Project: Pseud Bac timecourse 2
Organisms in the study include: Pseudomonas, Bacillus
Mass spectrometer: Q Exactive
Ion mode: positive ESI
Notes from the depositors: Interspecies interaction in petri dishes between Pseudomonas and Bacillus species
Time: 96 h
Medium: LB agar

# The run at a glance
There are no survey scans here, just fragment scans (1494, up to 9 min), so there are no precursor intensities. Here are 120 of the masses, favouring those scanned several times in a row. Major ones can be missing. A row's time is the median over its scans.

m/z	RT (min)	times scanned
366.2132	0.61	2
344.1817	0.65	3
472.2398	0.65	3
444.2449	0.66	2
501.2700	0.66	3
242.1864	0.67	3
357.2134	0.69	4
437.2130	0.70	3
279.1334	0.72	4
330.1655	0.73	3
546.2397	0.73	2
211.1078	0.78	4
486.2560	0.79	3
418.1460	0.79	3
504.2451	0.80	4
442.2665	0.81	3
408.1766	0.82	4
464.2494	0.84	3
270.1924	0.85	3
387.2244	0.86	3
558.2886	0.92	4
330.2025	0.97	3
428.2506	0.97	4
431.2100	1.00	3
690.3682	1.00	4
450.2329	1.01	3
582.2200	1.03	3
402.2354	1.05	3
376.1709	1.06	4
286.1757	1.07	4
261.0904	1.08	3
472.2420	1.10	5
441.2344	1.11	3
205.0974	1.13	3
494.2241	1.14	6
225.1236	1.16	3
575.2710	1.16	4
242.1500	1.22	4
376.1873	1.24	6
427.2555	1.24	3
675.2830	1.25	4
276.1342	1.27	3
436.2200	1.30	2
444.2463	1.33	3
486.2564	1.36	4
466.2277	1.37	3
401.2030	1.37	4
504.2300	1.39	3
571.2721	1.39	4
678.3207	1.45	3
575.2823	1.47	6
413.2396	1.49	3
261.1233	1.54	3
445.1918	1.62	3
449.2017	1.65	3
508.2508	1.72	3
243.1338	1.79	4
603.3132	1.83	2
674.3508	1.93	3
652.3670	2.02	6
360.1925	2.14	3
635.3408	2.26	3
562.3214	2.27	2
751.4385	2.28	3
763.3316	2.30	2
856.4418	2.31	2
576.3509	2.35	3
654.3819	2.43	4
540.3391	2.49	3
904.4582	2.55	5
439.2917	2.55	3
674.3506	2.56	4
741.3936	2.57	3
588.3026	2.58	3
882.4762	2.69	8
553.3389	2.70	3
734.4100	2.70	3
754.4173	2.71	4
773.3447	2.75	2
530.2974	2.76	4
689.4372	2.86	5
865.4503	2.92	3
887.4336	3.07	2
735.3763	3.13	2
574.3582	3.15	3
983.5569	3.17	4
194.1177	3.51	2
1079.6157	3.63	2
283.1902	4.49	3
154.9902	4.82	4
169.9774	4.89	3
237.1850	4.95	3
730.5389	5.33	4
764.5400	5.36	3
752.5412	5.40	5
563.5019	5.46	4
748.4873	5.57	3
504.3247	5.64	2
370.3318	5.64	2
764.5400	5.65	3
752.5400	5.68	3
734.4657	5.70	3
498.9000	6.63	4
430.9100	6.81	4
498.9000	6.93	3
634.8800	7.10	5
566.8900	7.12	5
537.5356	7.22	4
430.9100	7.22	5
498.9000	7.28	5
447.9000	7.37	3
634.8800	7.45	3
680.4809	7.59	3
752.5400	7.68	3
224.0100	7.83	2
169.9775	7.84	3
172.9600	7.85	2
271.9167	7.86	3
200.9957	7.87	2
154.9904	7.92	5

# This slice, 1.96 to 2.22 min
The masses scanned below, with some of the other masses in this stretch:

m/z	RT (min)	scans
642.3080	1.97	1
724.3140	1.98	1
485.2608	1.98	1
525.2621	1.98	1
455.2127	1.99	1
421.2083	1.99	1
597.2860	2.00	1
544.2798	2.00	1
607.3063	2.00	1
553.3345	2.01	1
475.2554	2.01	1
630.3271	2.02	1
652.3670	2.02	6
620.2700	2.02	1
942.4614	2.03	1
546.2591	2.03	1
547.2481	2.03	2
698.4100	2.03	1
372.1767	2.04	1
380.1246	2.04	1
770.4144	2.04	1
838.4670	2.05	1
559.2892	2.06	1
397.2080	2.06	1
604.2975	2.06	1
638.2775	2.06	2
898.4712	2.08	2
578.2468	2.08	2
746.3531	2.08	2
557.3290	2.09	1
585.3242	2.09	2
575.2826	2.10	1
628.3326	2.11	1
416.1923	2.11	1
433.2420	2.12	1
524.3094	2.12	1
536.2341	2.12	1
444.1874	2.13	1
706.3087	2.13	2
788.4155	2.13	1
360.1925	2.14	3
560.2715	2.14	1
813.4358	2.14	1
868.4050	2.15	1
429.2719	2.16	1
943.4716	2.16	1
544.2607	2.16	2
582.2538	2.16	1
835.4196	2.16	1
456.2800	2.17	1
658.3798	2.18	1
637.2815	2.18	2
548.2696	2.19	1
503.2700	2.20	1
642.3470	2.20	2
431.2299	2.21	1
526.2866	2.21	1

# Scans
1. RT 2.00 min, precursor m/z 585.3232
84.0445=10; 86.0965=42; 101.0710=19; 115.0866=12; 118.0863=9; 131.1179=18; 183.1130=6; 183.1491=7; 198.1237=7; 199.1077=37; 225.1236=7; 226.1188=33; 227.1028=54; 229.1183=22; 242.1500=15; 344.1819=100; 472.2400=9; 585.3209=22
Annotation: Ion C26H45N6O9+, likely [M+H]+ of C26H44N6O9; structure open. Class: Carboxylic acids and derivatives.
Chance of each structure for C26H44N6O9 [M+H]+: CC(C)CC(N)C(=O)NC(CCC(N)=O)C(=O)N1CCCC1C(=O)NC(CCC(=O)O)C(=O)NC(C(=O)O)C(C)C (in silico) (0.11); CCC(C)C(N)C(=O)NC(CCC(N)=O)C(=O)N1CCCC1C(=O)NC(CCC(=O)O)C(=O)NC(C(=O)O)C(C)C (in silico) (0.07); none of these (0.82)
Peaks: m/z 585.3209 precursor; m/z 472.2400 C20H34N5O8+; m/z 344.1819 C15H26N3O6+; m/z 242.1500 C11H20N3O3+; m/z 229.1183 C10H17N2O4+; m/z 227.1028 C10H15N2O4+; m/z 226.1188 C10H16N3O3+; m/z 225.1236 C11H17N2O3+; m/z 199.1077 C9H15N2O3+; m/z 198.1237 C9H16N3O2+; m/z 183.1491 C10H19N2O+; m/z 183.1130 C9H15N2O2+; m/z 131.1179 C6H15N2O+; m/z 118.0863 C5H12NO2+; m/z 115.0866 C5H11N2O+; m/z 101.0710 C4H9N2O+; m/z 86.0965 C5H12N+; m/z 84.0445 C4H6NO+

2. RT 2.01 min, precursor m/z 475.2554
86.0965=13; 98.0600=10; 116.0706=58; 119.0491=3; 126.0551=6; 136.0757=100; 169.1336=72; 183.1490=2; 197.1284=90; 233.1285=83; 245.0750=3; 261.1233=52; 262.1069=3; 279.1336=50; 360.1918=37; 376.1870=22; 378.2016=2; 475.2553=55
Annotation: Ion C24H35N4O6+, likely [M+H]+ of C24H34N4O6; structure open. Class: Polypeptides.
Chance of each structure for C24H34N4O6 [M+H]+: CC(C)C(N)C(=O)N1CCCC1C(=O)NC(Cc1ccc(O)cc1)C(=O)N1CCCC1C(=O)O (in silico) (0.23); none of these (0.77)
Peaks: m/z 475.2553 precursor; m/z 376.1870 C19H26N3O5+; m/z 360.1918 C19H26N3O4+; m/z 279.1336 C14H19N2O4+; m/z 261.1233 C14H17N2O3+; m/z 233.1285 C13H17N2O2+; m/z 197.1284 C10H17N2O2+; m/z 169.1336 C9H17N2O+; m/z 136.0757 C8H10NO+; m/z 126.0551 C6H8NO2+; m/z 116.0706 C5H10NO2+; m/z 98.0600 C5H8NO+; m/z 86.0965 C5H12N+

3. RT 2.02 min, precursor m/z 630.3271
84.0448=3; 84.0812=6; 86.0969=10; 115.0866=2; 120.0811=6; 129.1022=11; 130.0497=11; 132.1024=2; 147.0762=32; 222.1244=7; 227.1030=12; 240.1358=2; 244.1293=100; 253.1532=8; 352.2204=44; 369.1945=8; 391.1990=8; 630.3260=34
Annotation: Ion C30H44N7O8+, likely [M+H]+ of C30H43N7O8; structure open. Class: Polypeptides. This scan alone may not settle the call.
Chance of each structure for C30H43N7O8 [M+H]+: NCCCCC(NC(=O)C1CCC(=O)N1)C(=O)NC(Cc1ccccc1)C(=O)N1CCCC1C(=O)NC(CCC(N)=O)C(=O)O (in silico) (0.18); none of these (0.82)
Peaks: m/z 630.3260 precursor; m/z 244.1293 C10H18N3O4+; m/z 227.1030 C10H15N2O4+; m/z 222.1244 C11H16N3O2+; m/z 147.0762 C5H11N2O3+; m/z 130.0497 C5H8NO3+; m/z 129.1022 C6H13N2O+; m/z 120.0811 C8H10N+; m/z 86.0969 C5H12N+; m/z 84.0812 C5H10N+

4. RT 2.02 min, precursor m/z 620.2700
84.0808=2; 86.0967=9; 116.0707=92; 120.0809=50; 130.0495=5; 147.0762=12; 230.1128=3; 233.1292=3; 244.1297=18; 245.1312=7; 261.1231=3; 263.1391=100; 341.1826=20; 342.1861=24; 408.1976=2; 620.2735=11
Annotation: Small ions: 147.0762 C5H11N2O3+, 130.0495 C5H8NO3+, 120.0809 C8H10N+, 116.0707 C5H10NO2+, 86.0967 C5H12N+.

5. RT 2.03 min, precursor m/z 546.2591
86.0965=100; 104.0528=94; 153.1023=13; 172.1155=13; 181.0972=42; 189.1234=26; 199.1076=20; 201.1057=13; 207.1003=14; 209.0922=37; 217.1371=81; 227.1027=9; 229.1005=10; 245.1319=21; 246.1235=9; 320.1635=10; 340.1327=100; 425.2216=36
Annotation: Ion C23H40N5O8S+, likely [M+H]+ of C23H39N5O8S; structure open. Class: Polypeptides.
Chance of each structure for C23H39N5O8S [M+H]+: CSCCC(NC(=O)C1CCCN1C(=O)C(N)CCC(=O)O)C(=O)NC(CC(C)C)C(=O)NCC(=O)O (in silico) (0.12); CCC(C)C(NC(=O)C(CCSC)NC(=O)C1CCCN1C(=O)C(N)CCC(=O)O)C(=O)NCC(=O)O (in silico) (0.04); none of these (0.84)
Peaks: m/z 340.1327 C15H22N3O4S+; m/z 246.1235 C13H16N3O2+; m/z 227.1027 C10H15N2O4+; m/z 217.1371 C10H21N2OS+; m/z 209.0922 C10H13N2O3+; m/z 207.1003 C10H13N3O2+•; m/z 201.1057 C9H17N2OS+; m/z 199.1076 C9H15N2O3+; m/z 189.1234 C8H17N2O3+; m/z 181.0972 C9H13N2O2+; m/z 172.1155 C9H18NS+; m/z 153.1023 C8H13N2O+; m/z 104.0528 C4H10NS+; m/z 86.0965 C5H12N+

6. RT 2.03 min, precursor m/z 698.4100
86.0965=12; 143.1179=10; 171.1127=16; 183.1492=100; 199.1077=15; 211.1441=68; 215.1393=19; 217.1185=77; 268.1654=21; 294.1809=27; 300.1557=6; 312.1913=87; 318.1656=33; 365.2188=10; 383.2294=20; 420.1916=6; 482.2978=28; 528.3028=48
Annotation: Ion C32H56N7O10+, likely [M+H]+ of C32H55N7O10; structure open. Class: Polypeptides.
Peaks: m/z 528.3028 C24H42N5O8+; m/z 318.1656 C13H24N3O6+; m/z 312.1913 C15H26N3O4+; m/z 294.1809 C15H24N3O3+; m/z 268.1654 C13H22N3O3+; m/z 217.1185 C9H17N2O4+; m/z 215.1393 C10H19N2O3+; m/z 211.1441 C11H19N2O2+; m/z 199.1077 C9H15N2O3+; m/z 183.1492 C10H19N2O+; m/z 171.1127 C8H15N2O2+; m/z 143.1179 C7H15N2O+; m/z 86.0965 C5H12N+

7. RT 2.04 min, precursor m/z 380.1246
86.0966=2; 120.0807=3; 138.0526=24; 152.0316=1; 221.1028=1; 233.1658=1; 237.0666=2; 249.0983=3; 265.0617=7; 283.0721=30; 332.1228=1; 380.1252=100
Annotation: Ion C15H23N3NaO5S+, likely [M+Na]+ of C15H23N3O5S; structure open.
Chance of each structure for C15H23N3O5S [M+Na]+: CSCCC(NC(=O)C1CCC(=O)N1)C(=O)N1CCCC1C(=O)O (in silico) (0.20); none of these (0.80)
Peaks: m/z 380.1252 precursor; m/z 332.1228 C14H19N3NaO5+; m/z 283.0721 C10H16N2NaO4S+; m/z 265.0617 C10H14N2NaO3S+; m/z 237.0666 C9H14N2NaO2S+; m/z 233.1658 C14H21N2O+; m/z 138.0526 C5H9NNaO2+; m/z 120.0807 C8H10N+; m/z 86.0966 C5H12N+

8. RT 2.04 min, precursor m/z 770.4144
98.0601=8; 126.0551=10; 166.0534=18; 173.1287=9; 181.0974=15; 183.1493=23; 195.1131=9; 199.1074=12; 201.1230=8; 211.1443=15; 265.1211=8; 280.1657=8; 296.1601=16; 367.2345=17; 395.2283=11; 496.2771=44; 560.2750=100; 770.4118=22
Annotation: Small ions: 173.1287 C8H17N2O2+, 126.0551 C6H8NO2+, 98.0601 C5H8NO+.

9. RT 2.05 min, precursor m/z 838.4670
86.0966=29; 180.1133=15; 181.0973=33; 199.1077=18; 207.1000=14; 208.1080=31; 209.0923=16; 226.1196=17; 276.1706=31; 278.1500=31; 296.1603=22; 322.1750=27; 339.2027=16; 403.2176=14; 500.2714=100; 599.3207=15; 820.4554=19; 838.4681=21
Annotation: Neutral losses: H2O to 820.4554. Small ions: 86.0966 C5H12N+.

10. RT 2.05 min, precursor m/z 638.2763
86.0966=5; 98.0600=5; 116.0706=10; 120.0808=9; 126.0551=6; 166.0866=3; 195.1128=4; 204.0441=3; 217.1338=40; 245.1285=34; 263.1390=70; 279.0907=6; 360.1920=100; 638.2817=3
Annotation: Small ions: 126.0551 C6H8NO2+, 120.0808 C8H10N+, 116.0706 C5H10NO2+, 98.0600 C5H8NO+. Ranked ion formulas (unconfirmed): C26H44N3O15+, score 0.19.

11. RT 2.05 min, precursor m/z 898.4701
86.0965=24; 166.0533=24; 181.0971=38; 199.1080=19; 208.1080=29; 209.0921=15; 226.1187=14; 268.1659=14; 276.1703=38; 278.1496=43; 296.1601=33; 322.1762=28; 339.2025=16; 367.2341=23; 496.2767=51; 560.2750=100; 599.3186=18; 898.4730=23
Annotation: Small ions: 86.0965 C5H12N+.

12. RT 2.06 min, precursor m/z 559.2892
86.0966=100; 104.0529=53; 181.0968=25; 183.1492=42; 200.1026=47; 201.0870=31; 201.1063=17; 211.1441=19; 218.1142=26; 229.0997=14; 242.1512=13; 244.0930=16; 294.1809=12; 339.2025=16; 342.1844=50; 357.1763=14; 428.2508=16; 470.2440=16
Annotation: Ion C24H43N6O7S+, likely [M+H]+ of C24H42N6O7S; structure open. Class: Polypeptides.
Chance of each structure for C24H42N6O7S [M+H]+: CCC(C)C(NC(=O)C1CCCN1C(=O)C(N)CCSC)C(=O)NC(CCC(N)=O)C(=O)NC(C)C(=O)O (0.29); CSCCC(N)C(=O)N1CCCC1C(=O)NC(CC(C)C)C(=O)NC(CCC(N)=O)C(=O)NC(C)C(=O)O (in silico) (0.05); none of these (0.66)
Peaks: m/z 470.2440 C21H36N5O5S+; m/z 428.2508 C19H34N5O6+; m/z 357.1763 C15H25N4O6+; m/z 342.1844 C16H28N3O3S+; m/z 339.2025 C16H27N4O4+; m/z 294.1809 C15H24N3O3+; m/z 244.0930 C9H14N3O5+; m/z 218.1142 C8H16N3O4+; m/z 211.1441 C11H19N2O2+; m/z 201.0870 C8H13N2O4+; m/z 200.1026 C8H14N3O3+; m/z 183.1492 C10H19N2O+; m/z 181.0968 C9H13N2O2+; m/z 104.0529 C4H10NS+; m/z 86.0966 C5H12N+

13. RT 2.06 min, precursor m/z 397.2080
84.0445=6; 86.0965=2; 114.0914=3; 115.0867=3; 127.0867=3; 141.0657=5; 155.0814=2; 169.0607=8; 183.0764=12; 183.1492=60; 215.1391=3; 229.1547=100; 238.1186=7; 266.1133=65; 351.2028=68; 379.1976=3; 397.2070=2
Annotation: Ion C18H29N4O6+, likely [M+H]+ of C18H28N4O6; structure open. Class: Polypeptides.
Chance of each structure for C18H28N4O6 [M+H]+: CCC(C)C(NC(=O)C1CCCN1C(=O)CNC(=O)C1CCC(=O)N1)C(=O)O (in silico) (0.18); CC(C)CC(NC(=O)C1CCCN1C(=O)CNC(=O)C1CCC(=O)N1)C(=O)O (in silico) (0.05); none of these (0.77)
Peaks: m/z 397.2070 precursor; m/z 351.2028 C17H27N4O4+; m/z 266.1133 C12H16N3O4+; m/z 238.1186 C11H16N3O3+; m/z 229.1547 C11H21N2O3+; m/z 183.1492 C10H19N2O+; m/z 183.0764 C8H11N2O3+; m/z 169.0607 C7H9N2O3+; m/z 141.0657 C6H9N2O2+; m/z 84.0445 C4H6NO+

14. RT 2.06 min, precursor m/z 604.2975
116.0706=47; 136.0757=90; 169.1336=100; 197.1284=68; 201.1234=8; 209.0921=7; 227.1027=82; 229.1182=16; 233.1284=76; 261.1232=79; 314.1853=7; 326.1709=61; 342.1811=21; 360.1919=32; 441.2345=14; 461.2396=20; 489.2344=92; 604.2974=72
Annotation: Likely beta-casochemotide-1, CC(C)C(NC(=O)C1CCCN1C(=O)C(N)Cc1ccc(O)cc1)C(=O)NC(CCC(=O)O)C(=O)N1CCCC1C(=O)O or a close isomer (C29H41N5O9, [M+H]+). Class: Polypeptides.
Peaks: m/z 604.2974 precursor; m/z 489.2344 C24H33N4O7+; m/z 461.2396 C23H33N4O6+; m/z 441.2345 C20H33N4O7+; m/z 360.1919 C19H26N3O4+; m/z 342.1811 C19H24N3O3+; m/z 326.1709 C15H24N3O5+; m/z 314.1853 C18H24N3O2+; m/z 261.1232 C14H17N2O3+; m/z 233.1284 C13H17N2O2+; m/z 229.1182 C10H17N2O4+; m/z 227.1027 C10H15N2O4+; m/z 209.0921 C10H13N2O3+; m/z 201.1234 C9H17N2O3+; m/z 197.1284 C10H17N2O2+; m/z 169.1336 C9H17N2O+; m/z 136.0757 C8H10NO+; m/z 116.0706 C5H10NO2+

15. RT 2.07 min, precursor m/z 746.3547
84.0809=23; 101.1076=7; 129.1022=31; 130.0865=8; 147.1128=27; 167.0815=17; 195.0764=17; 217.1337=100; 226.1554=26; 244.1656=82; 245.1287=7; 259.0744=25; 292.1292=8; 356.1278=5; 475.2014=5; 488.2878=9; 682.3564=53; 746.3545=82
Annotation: Ion C35H52N7O9S+, likely [M+H]+ of C35H51N7O9S; structure open. Class: Polypeptides.
Chance of each structure for C35H51N7O9S [M+H]+: CS(=O)CCC(NC(=O)C1CCC(=O)N1)C(=O)N1CCCC1C(=O)NC(Cc1ccccc1)C(=O)N1CCCC1C(=O)NC(CCCCN)C(=O)O (in silico) (0.21); none of these (0.79)
Peaks: m/z 746.3545 precursor; m/z 682.3564 C34H48N7O8+; m/z 292.1292 C14H18N3O4+; m/z 245.1287 C14H17N2O2+; m/z 244.1656 C11H22N3O3+; m/z 226.1554 C11H20N3O2+; m/z 217.1337 C13H17N2O+; m/z 195.0764 C9H11N2O3+; m/z 167.0815 C8H11N2O2+; m/z 147.1128 C6H15N2O2+; m/z 130.0865 C6H12NO2+; m/z 129.1022 C6H13N2O+; m/z 101.1076 C5H13N2+; m/z 84.0809 C5H10N+

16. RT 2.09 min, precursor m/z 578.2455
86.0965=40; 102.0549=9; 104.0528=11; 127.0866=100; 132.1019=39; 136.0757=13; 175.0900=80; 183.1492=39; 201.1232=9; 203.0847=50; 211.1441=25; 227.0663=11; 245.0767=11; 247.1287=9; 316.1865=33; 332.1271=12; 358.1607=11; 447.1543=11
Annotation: Small ions: 136.0757 C8H10NO+, 132.1019 C6H14NO2+, 127.0866 C6H11N2O+, 102.0549 C4H8NO2+, 86.0965 C5H12N+.

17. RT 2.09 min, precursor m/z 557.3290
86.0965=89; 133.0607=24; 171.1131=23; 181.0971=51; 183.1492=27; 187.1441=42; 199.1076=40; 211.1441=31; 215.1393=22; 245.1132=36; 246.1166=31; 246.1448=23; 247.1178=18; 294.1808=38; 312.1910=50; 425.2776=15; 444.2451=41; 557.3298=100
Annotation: Ion C25H45N6O8+, likely [M+H]+ of C25H44N6O8; structure open. Class: Polypeptides. This scan alone may not settle the call.
Peaks: m/z 557.3298 precursor; m/z 444.2451 C19H34N5O7+; m/z 312.1910 C15H26N3O4+; m/z 294.1808 C15H24N3O3+; m/z 247.1178 C11H19O6+; m/z 246.1448 C10H20N3O4+; m/z 245.1132 C10H17N2O5+; m/z 215.1393 C10H19N2O3+; m/z 211.1441 C11H19N2O2+; m/z 199.1076 C9H15N2O3+; m/z 187.1441 C9H19N2O2+; m/z 183.1492 C10H19N2O+; m/z 181.0971 C9H13N2O2+; m/z 171.1131 C8H15N2O2+; m/z 133.0607 C4H9N2O3+; m/z 86.0965 C5H12N+

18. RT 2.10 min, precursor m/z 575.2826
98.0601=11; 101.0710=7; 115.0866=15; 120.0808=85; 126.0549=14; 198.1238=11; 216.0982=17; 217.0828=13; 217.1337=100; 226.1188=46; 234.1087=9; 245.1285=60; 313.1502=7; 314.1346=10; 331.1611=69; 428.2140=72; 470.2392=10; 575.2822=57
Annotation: Likely NC(=O)CCC(NC(=O)C1CCCN1C(=O)C1CCCN1C(=O)C(N)Cc1ccccc1)C(=O)NC(CO)C(=O)O or a close isomer (C27H38N6O8, [M+H]+). Class: Polypeptides.
Peaks: m/z 575.2822 precursor; m/z 470.2392 C24H32N5O5+; m/z 428.2140 C18H30N5O7+; m/z 331.1611 C13H23N4O6+; m/z 314.1346 C13H20N3O6+; m/z 313.1502 C13H21N4O5+; m/z 245.1285 C14H17N2O2+; m/z 234.1087 C8H16N3O5+; m/z 226.1188 C10H16N3O3+; m/z 217.1337 C13H17N2O+; m/z 216.0982 C8H14N3O4+; m/z 198.1238 C9H16N3O2+; m/z 126.0549 C6H8NO2+; m/z 120.0808 C8H10N+; m/z 115.0866 C5H11N2O+; m/z 101.0710 C4H9N2O+; m/z 98.0601 C5H8NO+

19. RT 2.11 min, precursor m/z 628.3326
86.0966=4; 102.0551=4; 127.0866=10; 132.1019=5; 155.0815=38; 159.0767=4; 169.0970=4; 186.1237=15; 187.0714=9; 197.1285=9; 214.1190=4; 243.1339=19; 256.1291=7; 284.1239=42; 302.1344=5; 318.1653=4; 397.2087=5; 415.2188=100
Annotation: Ion C27H46N7O10+, likely [M+H]+ of C27H45N7O10; structure open.
Chance of each structure for C27H45N7O10 [M+H]+: CCC(C)C(NC(=O)C(CCC(=O)O)NC(=O)CNC(=O)C1CCCN1C(=O)C(NC(=O)C(N)CC(N)=O)C(C)C)C(=O)O (in silico) (0.08); CC(C)CC(NC(=O)C(CCC(=O)O)NC(=O)CNC(=O)C1CCCN1C(=O)C(NC(=O)C(N)CC(N)=O)C(C)C)C(=O)O (in silico) (0.03); none of these (0.89)
Peaks: m/z 415.2188 C18H31N4O7+; m/z 318.1653 C13H24N3O6+; m/z 302.1344 C12H20N3O6+; m/z 284.1239 C12H18N3O5+; m/z 256.1291 C11H18N3O4+; m/z 243.1339 C11H19N2O4+; m/z 214.1190 C9H16N3O3+; m/z 197.1285 C10H17N2O2+; m/z 187.0714 C7H11N2O4+; m/z 186.1237 C8H16N3O2+; m/z 155.0815 C7H11N2O2+; m/z 132.1019 C6H14NO2+; m/z 127.0866 C6H11N2O+; m/z 102.0551 C4H8NO2+; m/z 86.0966 C5H12N+

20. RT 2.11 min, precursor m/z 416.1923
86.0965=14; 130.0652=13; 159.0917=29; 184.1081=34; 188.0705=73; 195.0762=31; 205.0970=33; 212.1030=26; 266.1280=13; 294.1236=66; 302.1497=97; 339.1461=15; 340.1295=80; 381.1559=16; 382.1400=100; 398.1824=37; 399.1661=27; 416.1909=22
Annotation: Composition C20H26N5O5+; not identified further. Class: Carboxylic acids and derivatives.
Peaks: m/z 416.1909 precursor; m/z 399.1661 C20H23N4O5+; m/z 398.1824 C20H24N5O4+; m/z 381.1559 C20H21N4O4+; m/z 340.1295 C18H18N3O4+; m/z 339.1461 C18H19N4O3+; m/z 302.1497 C16H20N3O3+; m/z 294.1236 C17H16N3O2+; m/z 266.1280 C16H16N3O+; m/z 212.1030 C9H14N3O3+; m/z 205.0970 C11H13N2O2+; m/z 195.0762 C9H11N2O3+; m/z 188.0705 C11H10NO2+; m/z 184.1081 C8H14N3O2+; m/z 159.0917 C10H11N2+; m/z 130.0652 C9H8N+; m/z 86.0965 C5H12N+

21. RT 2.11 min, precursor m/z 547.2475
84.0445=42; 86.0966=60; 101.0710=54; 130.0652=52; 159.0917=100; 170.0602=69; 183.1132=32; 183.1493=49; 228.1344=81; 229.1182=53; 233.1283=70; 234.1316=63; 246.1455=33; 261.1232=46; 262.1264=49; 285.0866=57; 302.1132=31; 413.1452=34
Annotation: Ion C23H36N6NaO8+, likely [M+Na]+ of C23H36N6O8; structure open. This scan alone may not settle the call.
Peaks: m/z 302.1132 C15H16N3O4+; m/z 262.1264 C9H21NNaO6+; m/z 261.1232 C14H17N2O3+; m/z 246.1455 C10H20N3O4+; m/z 233.1283 C13H17N2O2+; m/z 228.1344 C10H18N3O3+; m/z 183.1493 C10H19N2O+; m/z 183.1132 C9H15N2O2+; m/z 170.0602 C11H8NO+; m/z 159.0917 C10H11N2+; m/z 130.0652 C9H8N+; m/z 101.0710 C4H9N2O+; m/z 86.0966 C5H12N+; m/z 84.0445 C4H6NO+

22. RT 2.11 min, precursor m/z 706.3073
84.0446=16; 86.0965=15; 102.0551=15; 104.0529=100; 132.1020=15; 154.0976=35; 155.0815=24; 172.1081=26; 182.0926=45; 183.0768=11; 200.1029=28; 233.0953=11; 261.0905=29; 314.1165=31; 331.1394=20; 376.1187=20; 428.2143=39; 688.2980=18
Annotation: Ion C28H48N7O12S+, likely [M+H]+ of C28H47N7O12S; structure open.
Peaks: m/z 688.2980 C28H46N7O11S+; m/z 200.1029 C8H14N3O3+; m/z 183.0768 C8H11N2O3+; m/z 182.0926 C8H12N3O2+; m/z 172.1081 C7H14N3O2+; m/z 155.0815 C7H11N2O2+; m/z 154.0976 C7H12N3O+; m/z 132.1020 C6H14NO2+; m/z 104.0529 C4H10NS+; m/z 102.0551 C4H8NO2+; m/z 86.0965 C5H12N+; m/z 84.0446 C4H6NO+

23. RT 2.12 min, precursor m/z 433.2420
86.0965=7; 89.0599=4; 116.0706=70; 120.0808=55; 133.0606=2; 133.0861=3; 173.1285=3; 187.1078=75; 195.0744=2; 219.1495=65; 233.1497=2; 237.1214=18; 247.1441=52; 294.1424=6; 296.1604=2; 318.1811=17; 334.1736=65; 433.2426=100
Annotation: Ion C20H34N4NaO5+, likely [M+Na]+ of C20H34N4O5; structure open. Class: Polypeptides.
Peaks: m/z 433.2426 precursor; m/z 334.1736 C15H25N3NaO4+; m/z 318.1811 C17H24N3O3+; m/z 294.1424 C12H21N3NaO4+; m/z 247.1441 C14H19N2O2+; m/z 237.1214 C10H18N2NaO3+; m/z 219.1495 C13H19N2O+; m/z 187.1078 C8H15N2O3+; m/z 120.0808 C8H10N+; m/z 116.0706 C5H10NO2+; m/z 86.0965 C5H12N+

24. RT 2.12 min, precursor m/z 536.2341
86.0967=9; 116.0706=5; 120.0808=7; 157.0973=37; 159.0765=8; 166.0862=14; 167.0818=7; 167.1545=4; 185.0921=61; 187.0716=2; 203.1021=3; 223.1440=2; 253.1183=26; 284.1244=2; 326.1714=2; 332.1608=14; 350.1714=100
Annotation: Best ion formula, uncertain: C24H34N5O9+.
Peaks: m/z 350.1714 C17H24N3O5+; m/z 332.1608 C17H22N3O4+; m/z 253.1183 C12H17N2O4+; m/z 185.0921 C8H13N2O3+; m/z 167.1545 C10H19N2+; m/z 167.0818 C8H11N2O2+; m/z 166.0862 C9H12NO2+; m/z 159.0765 C6H11N2O3+; m/z 157.0973 C7H13N2O2+; m/z 120.0808 C8H10N+; m/z 116.0706 C5H10NO2+; m/z 86.0967 C5H12N+

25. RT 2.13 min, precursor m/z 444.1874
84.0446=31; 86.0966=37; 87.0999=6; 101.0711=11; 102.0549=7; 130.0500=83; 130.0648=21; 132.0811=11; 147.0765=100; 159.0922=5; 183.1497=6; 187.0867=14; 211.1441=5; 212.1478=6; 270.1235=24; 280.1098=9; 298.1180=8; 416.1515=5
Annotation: Ion C21H26N5O6+, likely [M+H]+ of C21H25N5O6; structure open. Class: Carboxylic acids and derivatives.
Chance of each structure for C21H25N5O6 [M+H]+: NC(=O)CCC(NC(=O)C(Cc1c[nH]c2ccccc12)NC(=O)C1CCC(=O)N1)C(=O)O (in silico) (0.19); none of these (0.81)
Peaks: m/z 298.1180 C16H16N3O3+; m/z 270.1235 C15H16N3O2+; m/z 211.1441 C11H19N2O2+; m/z 187.0867 C11H11N2O+; m/z 183.1497 C10H19N2O+; m/z 159.0922 C10H11N2+; m/z 147.0765 C5H11N2O3+; m/z 132.0811 C9H10N+; m/z 130.0648 C9H8N+; m/z 130.0500 C5H8NO3+; m/z 102.0549 C4H8NO2+; m/z 101.0711 C4H9N2O+; m/z 86.0966 C5H12N+; m/z 84.0446 C4H6NO+

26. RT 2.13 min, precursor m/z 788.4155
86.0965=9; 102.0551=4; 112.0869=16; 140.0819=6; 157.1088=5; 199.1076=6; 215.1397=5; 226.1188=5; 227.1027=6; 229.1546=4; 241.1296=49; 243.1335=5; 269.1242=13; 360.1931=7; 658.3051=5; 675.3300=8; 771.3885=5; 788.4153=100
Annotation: Ion C33H58N9O13+, likely [M+H]+ of C33H57N9O13; structure open.
Chance of each structure for C33H57N9O13 [M+H]+: CC(C)CC(NC(=O)C(CCC(=O)O)NC(=O)C(CCC(=O)O)NC(=O)C(CC(C)C)NC(=O)C(CCC(=O)O)NC(=O)C(N)CCCN=C(N)N)C(=O)O (0.19); none of these (0.81)
Peaks: m/z 788.4153 precursor; m/z 771.3885 C33H55N8O13+; m/z 675.3300 C27H47N8O12+; m/z 658.3051 C27H44N7O12+; m/z 241.1296 C10H17N4O3+; m/z 229.1546 C11H21N2O3+; m/z 227.1027 C10H15N2O4+; m/z 226.1188 C10H16N3O3+; m/z 215.1397 C10H19N2O3+; m/z 199.1076 C9H15N2O3+; m/z 157.1088 C6H13N4O+; m/z 140.0819 C6H10N3O+; m/z 112.0869 C5H10N3+; m/z 102.0551 C4H8NO2+; m/z 86.0965 C5H12N+

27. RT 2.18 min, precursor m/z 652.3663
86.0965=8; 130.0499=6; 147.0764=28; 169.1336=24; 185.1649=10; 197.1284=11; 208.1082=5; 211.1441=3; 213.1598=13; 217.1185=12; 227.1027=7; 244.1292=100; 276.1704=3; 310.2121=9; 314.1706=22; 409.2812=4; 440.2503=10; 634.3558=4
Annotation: Ion C30H50N7O9+, likely [M+H]+ of C30H49N7O9; structure open.
Peaks: m/z 440.2503 C20H34N5O6+; m/z 314.1706 C14H24N3O5+; m/z 310.2121 C16H28N3O3+; m/z 244.1292 C10H18N3O4+; m/z 227.1027 C10H15N2O4+; m/z 217.1185 C9H17N2O4+; m/z 213.1598 C11H21N2O2+; m/z 208.1082 C10H14N3O2+; m/z 197.1284 C10H17N2O2+; m/z 185.1649 C10H21N2O+; m/z 169.1336 C9H17N2O+; m/z 147.0764 C5H11N2O3+; m/z 130.0499 C5H8NO3+; m/z 86.0965 C5H12N+

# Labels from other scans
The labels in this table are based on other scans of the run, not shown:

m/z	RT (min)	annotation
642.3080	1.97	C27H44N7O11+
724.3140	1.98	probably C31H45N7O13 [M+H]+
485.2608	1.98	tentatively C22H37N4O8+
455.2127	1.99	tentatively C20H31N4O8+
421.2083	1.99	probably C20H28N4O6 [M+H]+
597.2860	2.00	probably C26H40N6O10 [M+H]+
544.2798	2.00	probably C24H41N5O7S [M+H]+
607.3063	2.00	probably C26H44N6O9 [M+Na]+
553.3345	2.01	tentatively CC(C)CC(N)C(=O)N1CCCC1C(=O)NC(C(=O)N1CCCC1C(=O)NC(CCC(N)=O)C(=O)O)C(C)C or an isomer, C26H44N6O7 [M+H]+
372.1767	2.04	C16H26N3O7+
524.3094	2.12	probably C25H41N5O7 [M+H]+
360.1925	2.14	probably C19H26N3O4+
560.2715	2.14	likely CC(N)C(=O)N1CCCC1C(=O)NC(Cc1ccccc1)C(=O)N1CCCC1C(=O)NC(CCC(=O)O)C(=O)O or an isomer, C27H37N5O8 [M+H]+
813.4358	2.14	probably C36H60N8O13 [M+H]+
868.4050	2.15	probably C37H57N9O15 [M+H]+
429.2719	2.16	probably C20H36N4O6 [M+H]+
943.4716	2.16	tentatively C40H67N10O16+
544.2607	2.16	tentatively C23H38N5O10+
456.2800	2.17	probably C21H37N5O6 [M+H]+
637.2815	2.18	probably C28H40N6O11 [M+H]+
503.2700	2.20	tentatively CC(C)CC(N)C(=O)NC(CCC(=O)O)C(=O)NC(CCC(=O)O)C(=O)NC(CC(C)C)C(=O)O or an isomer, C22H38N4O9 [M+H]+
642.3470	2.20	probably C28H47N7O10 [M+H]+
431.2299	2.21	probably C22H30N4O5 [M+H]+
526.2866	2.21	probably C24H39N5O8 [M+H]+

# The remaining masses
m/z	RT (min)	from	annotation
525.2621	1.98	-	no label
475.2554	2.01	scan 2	probably C24H34N4O6 [M+H]+
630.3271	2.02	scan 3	probably C30H43N7O8 [M+H]+
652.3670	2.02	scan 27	probably C30H49N7O9 [M+H]+
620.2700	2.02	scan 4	no label
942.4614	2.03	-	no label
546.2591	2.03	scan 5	probably C23H39N5O8S [M+H]+
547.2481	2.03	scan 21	probably C23H36N6O8 [M+Na]+
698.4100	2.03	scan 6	probably C32H55N7O10 [M+H]+
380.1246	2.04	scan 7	probably C15H23N3O5S [M+Na]+
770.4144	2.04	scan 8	no label
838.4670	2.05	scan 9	no label
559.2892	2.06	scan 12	probably C24H42N6O7S [M+H]+
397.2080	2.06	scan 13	probably C18H28N4O6 [M+H]+
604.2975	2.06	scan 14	likely beta-casochemotide-1 or an isomer, C29H41N5O9 [M+H]+
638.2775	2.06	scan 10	no label
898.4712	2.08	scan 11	no label
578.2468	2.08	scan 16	no label
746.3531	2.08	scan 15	probably C35H51N7O9S [M+H]+
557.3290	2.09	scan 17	probably C25H44N6O8 [M+H]+
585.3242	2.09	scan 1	probably C26H44N6O9 [M+H]+
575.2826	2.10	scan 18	likely NC(=O)CCC(NC(=O)C1CCCN1C(=O)C1CCCN1C(=O)C(N)Cc1ccccc1)C(=O)NC(CO)C(=O)O or an isomer, C27H38N6O8 [M+H]+
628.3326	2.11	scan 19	probably C27H45N7O10 [M+H]+
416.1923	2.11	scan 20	C20H26N5O5+
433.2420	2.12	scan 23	probably C20H34N4O5 [M+Na]+
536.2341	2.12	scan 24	tentatively C24H34N5O9+
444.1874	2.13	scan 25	probably C21H25N5O6 [M+H]+
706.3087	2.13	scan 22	probably C28H47N7O12S [M+H]+
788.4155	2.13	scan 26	probably C33H57N9O13 [M+H]+
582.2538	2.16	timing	probably [M+Na]+ of the molecule that gives 560.2715 (C27H37N5O8)
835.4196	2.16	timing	probably [M+Na]+ of the molecule that gives 813.4358 (C36H60N8O13)
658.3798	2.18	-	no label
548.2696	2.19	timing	probably [M+Na]+ of the molecule that gives 526.2866 (C24H39N5O8)

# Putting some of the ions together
- At 2.14 min, 2 masses probably come from one molecule, likely CC(N)C(=O)N1CCCC1C(=O)NC(Cc1ccccc1)C(=O)N1CCCC1C(=O)NC(CCC(=O)O)C(=O)O or an isomer (C27H37N5O8): 560.2715 [M+H]+ and 582.2538 [M+Na]+.
- At 2.14 min, 2 masses probably come from one molecule, C36H60N8O13: 813.4358 [M+H]+ and 835.4196 [M+Na]+.
- At 2.21 min, 2 masses probably come from one molecule, C24H39N5O8: 526.2866 [M+H]+ and 548.2696 [M+Na]+.